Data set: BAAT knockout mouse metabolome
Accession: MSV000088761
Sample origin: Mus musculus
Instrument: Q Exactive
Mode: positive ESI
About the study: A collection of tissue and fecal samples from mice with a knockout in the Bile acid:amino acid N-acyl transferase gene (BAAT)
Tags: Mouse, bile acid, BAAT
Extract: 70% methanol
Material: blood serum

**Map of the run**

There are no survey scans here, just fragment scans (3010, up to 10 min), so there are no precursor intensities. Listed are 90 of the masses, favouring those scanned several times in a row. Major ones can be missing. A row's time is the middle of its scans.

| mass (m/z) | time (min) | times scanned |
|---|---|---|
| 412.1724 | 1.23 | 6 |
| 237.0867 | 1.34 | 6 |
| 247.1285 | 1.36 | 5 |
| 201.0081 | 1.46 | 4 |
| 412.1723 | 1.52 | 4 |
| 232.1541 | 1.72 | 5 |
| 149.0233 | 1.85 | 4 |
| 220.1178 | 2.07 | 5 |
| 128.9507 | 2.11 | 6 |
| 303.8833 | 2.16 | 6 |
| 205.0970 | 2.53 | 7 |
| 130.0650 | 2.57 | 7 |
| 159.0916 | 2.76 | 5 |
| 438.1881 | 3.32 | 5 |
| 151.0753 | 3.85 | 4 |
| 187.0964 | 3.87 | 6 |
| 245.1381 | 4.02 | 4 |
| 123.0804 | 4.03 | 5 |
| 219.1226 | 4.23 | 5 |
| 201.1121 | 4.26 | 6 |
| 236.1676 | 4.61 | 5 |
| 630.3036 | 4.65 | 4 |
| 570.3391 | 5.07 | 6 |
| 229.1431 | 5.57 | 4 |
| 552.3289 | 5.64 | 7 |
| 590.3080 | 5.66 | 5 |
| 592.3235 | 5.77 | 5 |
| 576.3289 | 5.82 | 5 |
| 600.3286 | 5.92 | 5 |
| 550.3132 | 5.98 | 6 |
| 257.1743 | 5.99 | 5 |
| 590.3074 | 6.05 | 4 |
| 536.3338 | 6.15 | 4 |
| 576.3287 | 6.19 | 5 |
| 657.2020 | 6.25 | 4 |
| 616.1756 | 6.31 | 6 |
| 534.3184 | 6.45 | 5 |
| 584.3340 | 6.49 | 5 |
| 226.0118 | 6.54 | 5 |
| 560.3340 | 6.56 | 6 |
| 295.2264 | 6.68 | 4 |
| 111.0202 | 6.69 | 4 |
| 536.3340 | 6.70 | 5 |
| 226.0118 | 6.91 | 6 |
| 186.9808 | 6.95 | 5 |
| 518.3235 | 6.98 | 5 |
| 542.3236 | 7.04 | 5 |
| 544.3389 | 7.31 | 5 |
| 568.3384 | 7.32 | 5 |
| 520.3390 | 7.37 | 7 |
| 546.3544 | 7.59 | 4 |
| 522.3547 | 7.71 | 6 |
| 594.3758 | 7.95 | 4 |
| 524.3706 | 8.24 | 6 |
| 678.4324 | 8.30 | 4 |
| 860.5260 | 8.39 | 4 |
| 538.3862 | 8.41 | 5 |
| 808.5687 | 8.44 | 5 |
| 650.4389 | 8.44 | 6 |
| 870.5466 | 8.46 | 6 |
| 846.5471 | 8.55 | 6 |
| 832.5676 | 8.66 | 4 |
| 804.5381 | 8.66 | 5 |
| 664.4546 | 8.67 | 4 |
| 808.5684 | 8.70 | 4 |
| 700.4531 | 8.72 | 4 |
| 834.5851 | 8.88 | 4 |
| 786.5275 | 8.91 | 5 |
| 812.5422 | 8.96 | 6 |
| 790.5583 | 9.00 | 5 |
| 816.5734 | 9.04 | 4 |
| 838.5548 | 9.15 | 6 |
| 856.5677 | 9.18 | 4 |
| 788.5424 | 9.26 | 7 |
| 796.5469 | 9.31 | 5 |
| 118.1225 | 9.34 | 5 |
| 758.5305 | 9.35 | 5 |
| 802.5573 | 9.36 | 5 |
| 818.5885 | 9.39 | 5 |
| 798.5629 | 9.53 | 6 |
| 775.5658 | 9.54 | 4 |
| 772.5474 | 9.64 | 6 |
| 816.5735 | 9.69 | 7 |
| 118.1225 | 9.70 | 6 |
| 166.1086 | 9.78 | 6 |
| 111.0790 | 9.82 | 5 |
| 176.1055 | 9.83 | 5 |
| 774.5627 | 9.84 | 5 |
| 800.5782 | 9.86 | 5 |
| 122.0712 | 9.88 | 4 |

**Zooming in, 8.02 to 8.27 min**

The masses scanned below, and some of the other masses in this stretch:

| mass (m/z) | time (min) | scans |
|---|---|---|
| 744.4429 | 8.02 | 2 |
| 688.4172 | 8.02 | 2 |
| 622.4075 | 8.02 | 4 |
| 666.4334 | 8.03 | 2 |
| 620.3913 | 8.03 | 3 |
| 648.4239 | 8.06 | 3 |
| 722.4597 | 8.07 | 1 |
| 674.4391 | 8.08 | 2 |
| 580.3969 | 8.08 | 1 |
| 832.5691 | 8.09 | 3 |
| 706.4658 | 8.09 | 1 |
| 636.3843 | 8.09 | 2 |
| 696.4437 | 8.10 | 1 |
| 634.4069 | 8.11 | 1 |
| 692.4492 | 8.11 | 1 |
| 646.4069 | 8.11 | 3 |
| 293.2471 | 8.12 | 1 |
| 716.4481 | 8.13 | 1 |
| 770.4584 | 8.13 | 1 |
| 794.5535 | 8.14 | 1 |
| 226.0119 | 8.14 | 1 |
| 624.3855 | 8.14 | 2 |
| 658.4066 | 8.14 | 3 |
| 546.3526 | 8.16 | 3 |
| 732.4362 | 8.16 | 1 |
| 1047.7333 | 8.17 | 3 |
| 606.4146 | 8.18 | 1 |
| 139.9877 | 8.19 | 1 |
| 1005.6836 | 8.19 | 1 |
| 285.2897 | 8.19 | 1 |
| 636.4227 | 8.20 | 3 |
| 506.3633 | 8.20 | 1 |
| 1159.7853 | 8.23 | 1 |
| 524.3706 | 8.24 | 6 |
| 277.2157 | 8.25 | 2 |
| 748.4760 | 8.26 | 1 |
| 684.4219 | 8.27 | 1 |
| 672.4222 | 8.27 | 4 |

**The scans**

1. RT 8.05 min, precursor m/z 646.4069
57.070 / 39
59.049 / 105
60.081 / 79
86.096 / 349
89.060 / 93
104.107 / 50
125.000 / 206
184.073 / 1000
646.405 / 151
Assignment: Best ion formula, uncertain: C33H61NO9P+.
Fragment ions: 646.405 = precursor; 125.000 = C2H6O4P+; 104.107 = C5H14NO+; 86.096 = C5H12N+; 60.081 = C3H10N+; 59.049 = C3H7O+

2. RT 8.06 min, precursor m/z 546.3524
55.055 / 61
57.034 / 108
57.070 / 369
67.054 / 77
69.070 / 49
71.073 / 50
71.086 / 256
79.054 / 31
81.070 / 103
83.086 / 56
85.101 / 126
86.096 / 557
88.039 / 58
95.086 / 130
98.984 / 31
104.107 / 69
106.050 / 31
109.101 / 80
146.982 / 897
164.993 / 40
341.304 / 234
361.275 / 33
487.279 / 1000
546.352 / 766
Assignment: Likely formula C26H54NO7P ([M+Na]+, ion C26H54NNaO7P+). Class: Glycerophospholipids.
Fragment ions: 546.352 = precursor; 487.279 = C23H45NaO7P+; 341.304 = C21H41O3+; 164.993 = C2H7NaO5P+; 146.982 = C2H5NaO4P+; 109.101 = C8H13+; 104.107 = C5H14NO+; 95.086 = C7H11+; 88.039 = C3H6NO2+; 86.096 = C5H12N+; 85.101 = C6H13+; 83.086 = C6H11+; 81.070 = C6H9+; 71.086 = C5H11+; 69.070 = C5H9+; 67.054 = C5H7+; 57.070 = C4H9+; 57.034 = C3H5O+; 55.055 = C4H7+

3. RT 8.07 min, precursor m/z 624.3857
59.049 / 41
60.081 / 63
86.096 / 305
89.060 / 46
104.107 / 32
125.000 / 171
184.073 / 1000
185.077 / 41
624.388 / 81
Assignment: Tentatively the lipid PC 22:1;O2 (C30H58NO10P, [M+H]+).
Fragment ions: 624.388 = precursor; 125.000 = C2H6O4P+; 89.060 = C4H9O2+; 86.096 = C5H12N+; 60.081 = C3H10N+; 59.049 = C3H7O+

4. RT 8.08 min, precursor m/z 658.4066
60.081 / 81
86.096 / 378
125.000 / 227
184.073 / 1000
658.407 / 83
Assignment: Best ion formula, uncertain: C32H62NNaO9P+. Class: Glycerophospholipids. Another ion of the same compound would help confirm this.
Fragment ions: 658.407 = precursor; 86.096 = C5H12N+; 60.081 = C3H10N+

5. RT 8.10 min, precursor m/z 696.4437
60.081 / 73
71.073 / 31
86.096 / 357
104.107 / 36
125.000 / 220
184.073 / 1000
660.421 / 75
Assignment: Ranked ion formulas (unconfirmed): C34H67NO11P+ 0.73; C39H63NNaO8+ 0.24. Assuming C34H67NO11P+: assigned ions: 660.421 C34H63NO9P+, 125.000 C2H6O4P+, 86.096 C5H12N+, 60.081 C3H10N+. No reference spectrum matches.

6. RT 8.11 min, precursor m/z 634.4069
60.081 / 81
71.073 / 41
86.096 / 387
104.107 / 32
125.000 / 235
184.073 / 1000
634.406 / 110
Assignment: Tentatively the lipid PC 24:2;O (C32H60NO9P, [M+H]+).
Fragment ions: 634.406 = precursor; 125.000 = C2H6O4P+; 86.096 = C5H12N+; 60.081 = C3H10N+

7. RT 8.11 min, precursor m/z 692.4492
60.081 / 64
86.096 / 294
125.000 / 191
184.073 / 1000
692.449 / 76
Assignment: Best ion formula, uncertain: C35H67NO10P+.
Fragment ions: 692.449 = precursor; 125.000 = C2H6O4P+; 86.096 = C5H12N+; 60.081 = C3H10N+

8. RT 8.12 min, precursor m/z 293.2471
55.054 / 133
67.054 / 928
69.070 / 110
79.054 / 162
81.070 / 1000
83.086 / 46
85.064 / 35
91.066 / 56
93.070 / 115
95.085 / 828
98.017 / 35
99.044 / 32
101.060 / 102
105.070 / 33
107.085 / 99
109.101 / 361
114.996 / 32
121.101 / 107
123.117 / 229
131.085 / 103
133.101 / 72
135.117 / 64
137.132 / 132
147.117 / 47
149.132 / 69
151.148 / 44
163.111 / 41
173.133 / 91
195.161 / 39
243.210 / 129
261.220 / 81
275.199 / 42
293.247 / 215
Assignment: Tentatively the lipid FA 18:3 methyl ester (C19H32O2, [M+H]+).
Fragment ions: 293.247 = precursor; 261.220 = C18H29O+; 243.210 = C18H27+; 163.111 = C11H15O+; 151.148 = C11H19+; 149.132 = C11H17+; 147.117 = C11H15+; 137.132 = C10H17+; 135.117 = C10H15+; 133.101 = C10H13+; 131.085 = C10H11+; 123.117 = C9H15+; 121.101 = C9H13+; 109.101 = C8H13+; 107.085 = C8H11+; 101.060 = C5H9O2+; 95.085 = C7H11+; 93.070 = C7H9+; 83.086 = C6H11+; 81.070 = C6H9+; 79.054 = C6H7+; 69.070 = C5H9+; 67.054 = C5H7+; 55.054 = C4H7+

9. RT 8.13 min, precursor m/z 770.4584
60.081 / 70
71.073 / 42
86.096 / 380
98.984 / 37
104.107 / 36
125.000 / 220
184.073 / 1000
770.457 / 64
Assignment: By mass alone: 86.096 C5H12N+, 60.081 C3H10N+. No confident formula. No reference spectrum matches.

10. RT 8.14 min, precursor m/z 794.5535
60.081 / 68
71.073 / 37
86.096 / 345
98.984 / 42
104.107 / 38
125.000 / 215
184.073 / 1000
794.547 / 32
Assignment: By mass alone: 86.096 C5H12N+, 60.081 C3H10N+. No confident formula. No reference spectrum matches.

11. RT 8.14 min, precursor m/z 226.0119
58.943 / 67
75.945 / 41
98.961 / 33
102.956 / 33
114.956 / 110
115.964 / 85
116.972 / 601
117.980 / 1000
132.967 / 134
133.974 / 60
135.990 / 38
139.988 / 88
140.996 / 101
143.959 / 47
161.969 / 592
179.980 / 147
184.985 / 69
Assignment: Reads as inorganic or metal-containing ion.

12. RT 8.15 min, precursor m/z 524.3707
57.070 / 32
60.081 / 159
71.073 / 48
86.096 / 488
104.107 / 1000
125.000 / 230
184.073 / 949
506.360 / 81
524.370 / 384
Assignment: Comes out with scan 2, and together they fit one molecule, C26H54NO7P, as [M+Na]+ there and [M+H]+ here. lysophosphatidylcholine; LPC 18:0; C26H54NO7P; [M+H]+. The spectrum gives chain length, not branching or attachment site.
Fragment ions: 524.370 = precursor; 506.360 = C26H53NO6P+; 125.000 = C2H6O4P+; 104.107 = C5H14NO+; 86.096 = C5H12N+; 60.081 = C3H10N+

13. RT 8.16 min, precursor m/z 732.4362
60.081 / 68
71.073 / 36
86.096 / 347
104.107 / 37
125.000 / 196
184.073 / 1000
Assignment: By mass alone: 86.096 C5H12N+, 60.081 C3H10N+. Ranked ion formulas (unconfirmed): C37H68NO9P2+ 0.40. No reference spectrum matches.

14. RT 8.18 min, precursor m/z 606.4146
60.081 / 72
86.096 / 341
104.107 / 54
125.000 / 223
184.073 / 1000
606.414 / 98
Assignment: Likely formula C31H60NO8P ([M+H]+, ion C31H61NO8P+).
Fragment ions: 606.414 = precursor; 125.000 = C2H6O4P+; 104.107 = C5H14NO+; 86.096 = C5H12N+; 60.081 = C3H10N+

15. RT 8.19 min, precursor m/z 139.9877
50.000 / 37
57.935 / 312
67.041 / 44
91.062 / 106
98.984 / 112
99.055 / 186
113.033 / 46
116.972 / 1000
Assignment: Reads as inorganic or metal-containing ion. A better scan would help confirm this.

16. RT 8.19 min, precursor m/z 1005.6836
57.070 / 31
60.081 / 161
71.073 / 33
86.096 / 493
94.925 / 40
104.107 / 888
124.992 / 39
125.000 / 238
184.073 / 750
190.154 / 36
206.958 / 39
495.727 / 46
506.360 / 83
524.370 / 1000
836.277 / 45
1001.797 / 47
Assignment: By mass alone: 104.107 C5H14NO+, 86.096 C5H12N+, 60.081 C3H10N+. No confident formula. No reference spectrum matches.

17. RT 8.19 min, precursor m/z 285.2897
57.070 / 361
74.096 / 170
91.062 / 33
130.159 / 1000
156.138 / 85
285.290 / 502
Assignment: [M+H]+ of C17H36N2O, probably 1,1,3,3-Tetrabutylurea, CCCCN(CCCC)C(O)=[N+](CCCC)CCCC.
Candidates for C17H37N2O [M+H]+, with the chance of each: 1,1,3,3-Tetrabutylurea, CCCCN(CCCC)C(O)=[N+](CCCC)CCCC 72%; other 28%
Fragment ions: 285.290 = precursor; 156.138 = C9H18NO+; 130.159 = C8H20N+ (piece *N(CCCC)CCCC); 74.096 = C4H12N+; 57.070 = C4H9+ (piece *CCCC)

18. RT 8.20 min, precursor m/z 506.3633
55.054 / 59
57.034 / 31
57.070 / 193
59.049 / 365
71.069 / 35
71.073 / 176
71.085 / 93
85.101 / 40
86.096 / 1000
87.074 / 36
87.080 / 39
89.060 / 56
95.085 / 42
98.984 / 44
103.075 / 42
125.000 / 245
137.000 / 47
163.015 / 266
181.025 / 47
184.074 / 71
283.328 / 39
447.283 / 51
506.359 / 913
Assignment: By mass alone: 89.060 C4H9O2+, 86.096 C5H12N+, 71.085 C5H11+, 59.049 C3H7O+, 57.070 C4H9+, 55.054 C4H7+. No confident formula. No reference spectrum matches.

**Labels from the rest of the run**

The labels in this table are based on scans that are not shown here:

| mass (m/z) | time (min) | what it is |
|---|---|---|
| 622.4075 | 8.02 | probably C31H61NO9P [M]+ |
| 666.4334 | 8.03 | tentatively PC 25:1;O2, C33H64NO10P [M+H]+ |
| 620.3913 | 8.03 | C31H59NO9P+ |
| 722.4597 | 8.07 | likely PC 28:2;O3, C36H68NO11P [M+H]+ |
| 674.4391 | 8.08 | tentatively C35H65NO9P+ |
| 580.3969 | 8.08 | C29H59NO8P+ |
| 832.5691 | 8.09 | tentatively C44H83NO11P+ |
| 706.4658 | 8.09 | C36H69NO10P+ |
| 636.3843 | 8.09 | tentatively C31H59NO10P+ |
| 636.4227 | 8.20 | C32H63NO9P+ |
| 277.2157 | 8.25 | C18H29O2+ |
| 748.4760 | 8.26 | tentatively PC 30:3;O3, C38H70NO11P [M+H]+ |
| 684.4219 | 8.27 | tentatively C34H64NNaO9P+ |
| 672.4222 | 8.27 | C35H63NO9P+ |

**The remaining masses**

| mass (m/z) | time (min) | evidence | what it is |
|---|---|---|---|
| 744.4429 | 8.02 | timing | probably [M+Na]+ of the molecule that gives 722.4597 (likely PC 28:2;O3) |
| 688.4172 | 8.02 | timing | probably [M+Na]+ of the molecule that gives 666.4334 (tentatively PC 25:1;O2) |
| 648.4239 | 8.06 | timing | probably [M+H-H2O]+ of the molecule that gives 666.4334 (tentatively PC 25:1;O2) |
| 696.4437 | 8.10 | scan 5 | unknown |
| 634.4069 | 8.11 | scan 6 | tentatively PC 24:2;O, C32H60NO9P [M+H]+ |
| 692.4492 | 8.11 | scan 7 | tentatively C35H67NO10P+ |
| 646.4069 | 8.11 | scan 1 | tentatively C33H61NO9P+ |
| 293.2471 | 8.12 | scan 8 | tentatively FA 18:3 methyl ester, C19H32O2 [M+H]+ |
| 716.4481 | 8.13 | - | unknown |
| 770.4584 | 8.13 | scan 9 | unknown |
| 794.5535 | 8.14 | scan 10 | unknown |
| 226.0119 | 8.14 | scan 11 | probably an inorganic or metal-containing ion |
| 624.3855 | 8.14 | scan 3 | tentatively PC 22:1;O2, C30H58NO10P [M+H]+ |
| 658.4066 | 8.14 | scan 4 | tentatively C32H62NNaO9P+ |
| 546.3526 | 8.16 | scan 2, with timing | probably [M+Na]+ of the molecule that gives 524.3706 (LPC 18:0) |
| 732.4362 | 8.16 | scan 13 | unknown |
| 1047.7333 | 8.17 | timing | probably [2M+H]+ of the molecule that gives 524.3706 (LPC 18:0) |
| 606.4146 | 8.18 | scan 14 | probably C31H60NO8P [M+H]+ |
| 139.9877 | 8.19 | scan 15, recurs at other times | probably an inorganic or metal-containing ion (perhaps background, or a peak's tail) |
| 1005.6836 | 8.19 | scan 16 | unknown |
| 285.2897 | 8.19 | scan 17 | likely 1,1,3,3-Tetrabutylurea, C17H36N2O [M+H]+, usually a lab contaminant |
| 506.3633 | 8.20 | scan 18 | unknown |
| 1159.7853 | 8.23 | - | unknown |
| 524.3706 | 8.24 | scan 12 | LPC 18:0, C26H54NO7P [M+H]+ |

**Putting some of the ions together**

- At 8.03 min, 3 masses probably come from one molecule, tentatively PC 25:1;O2 (C33H64NO10P): 666.4334 [M+H]+, 688.4172 [M+Na]+ and 648.4239 [M+H-H2O]+.
- At 8.07 min, 2 masses probably come from one molecule, likely PC 28:2;O3 (C36H68NO11P): 722.4597 [M+H]+ and 744.4429 [M+Na]+.
- At 8.24 min, 3 masses probably come from one molecule, LPC 18:0 (C26H54NO7P): 524.3706 [M+H]+, 546.3526 [M+Na]+ and 1047.7333 [2M+H]+.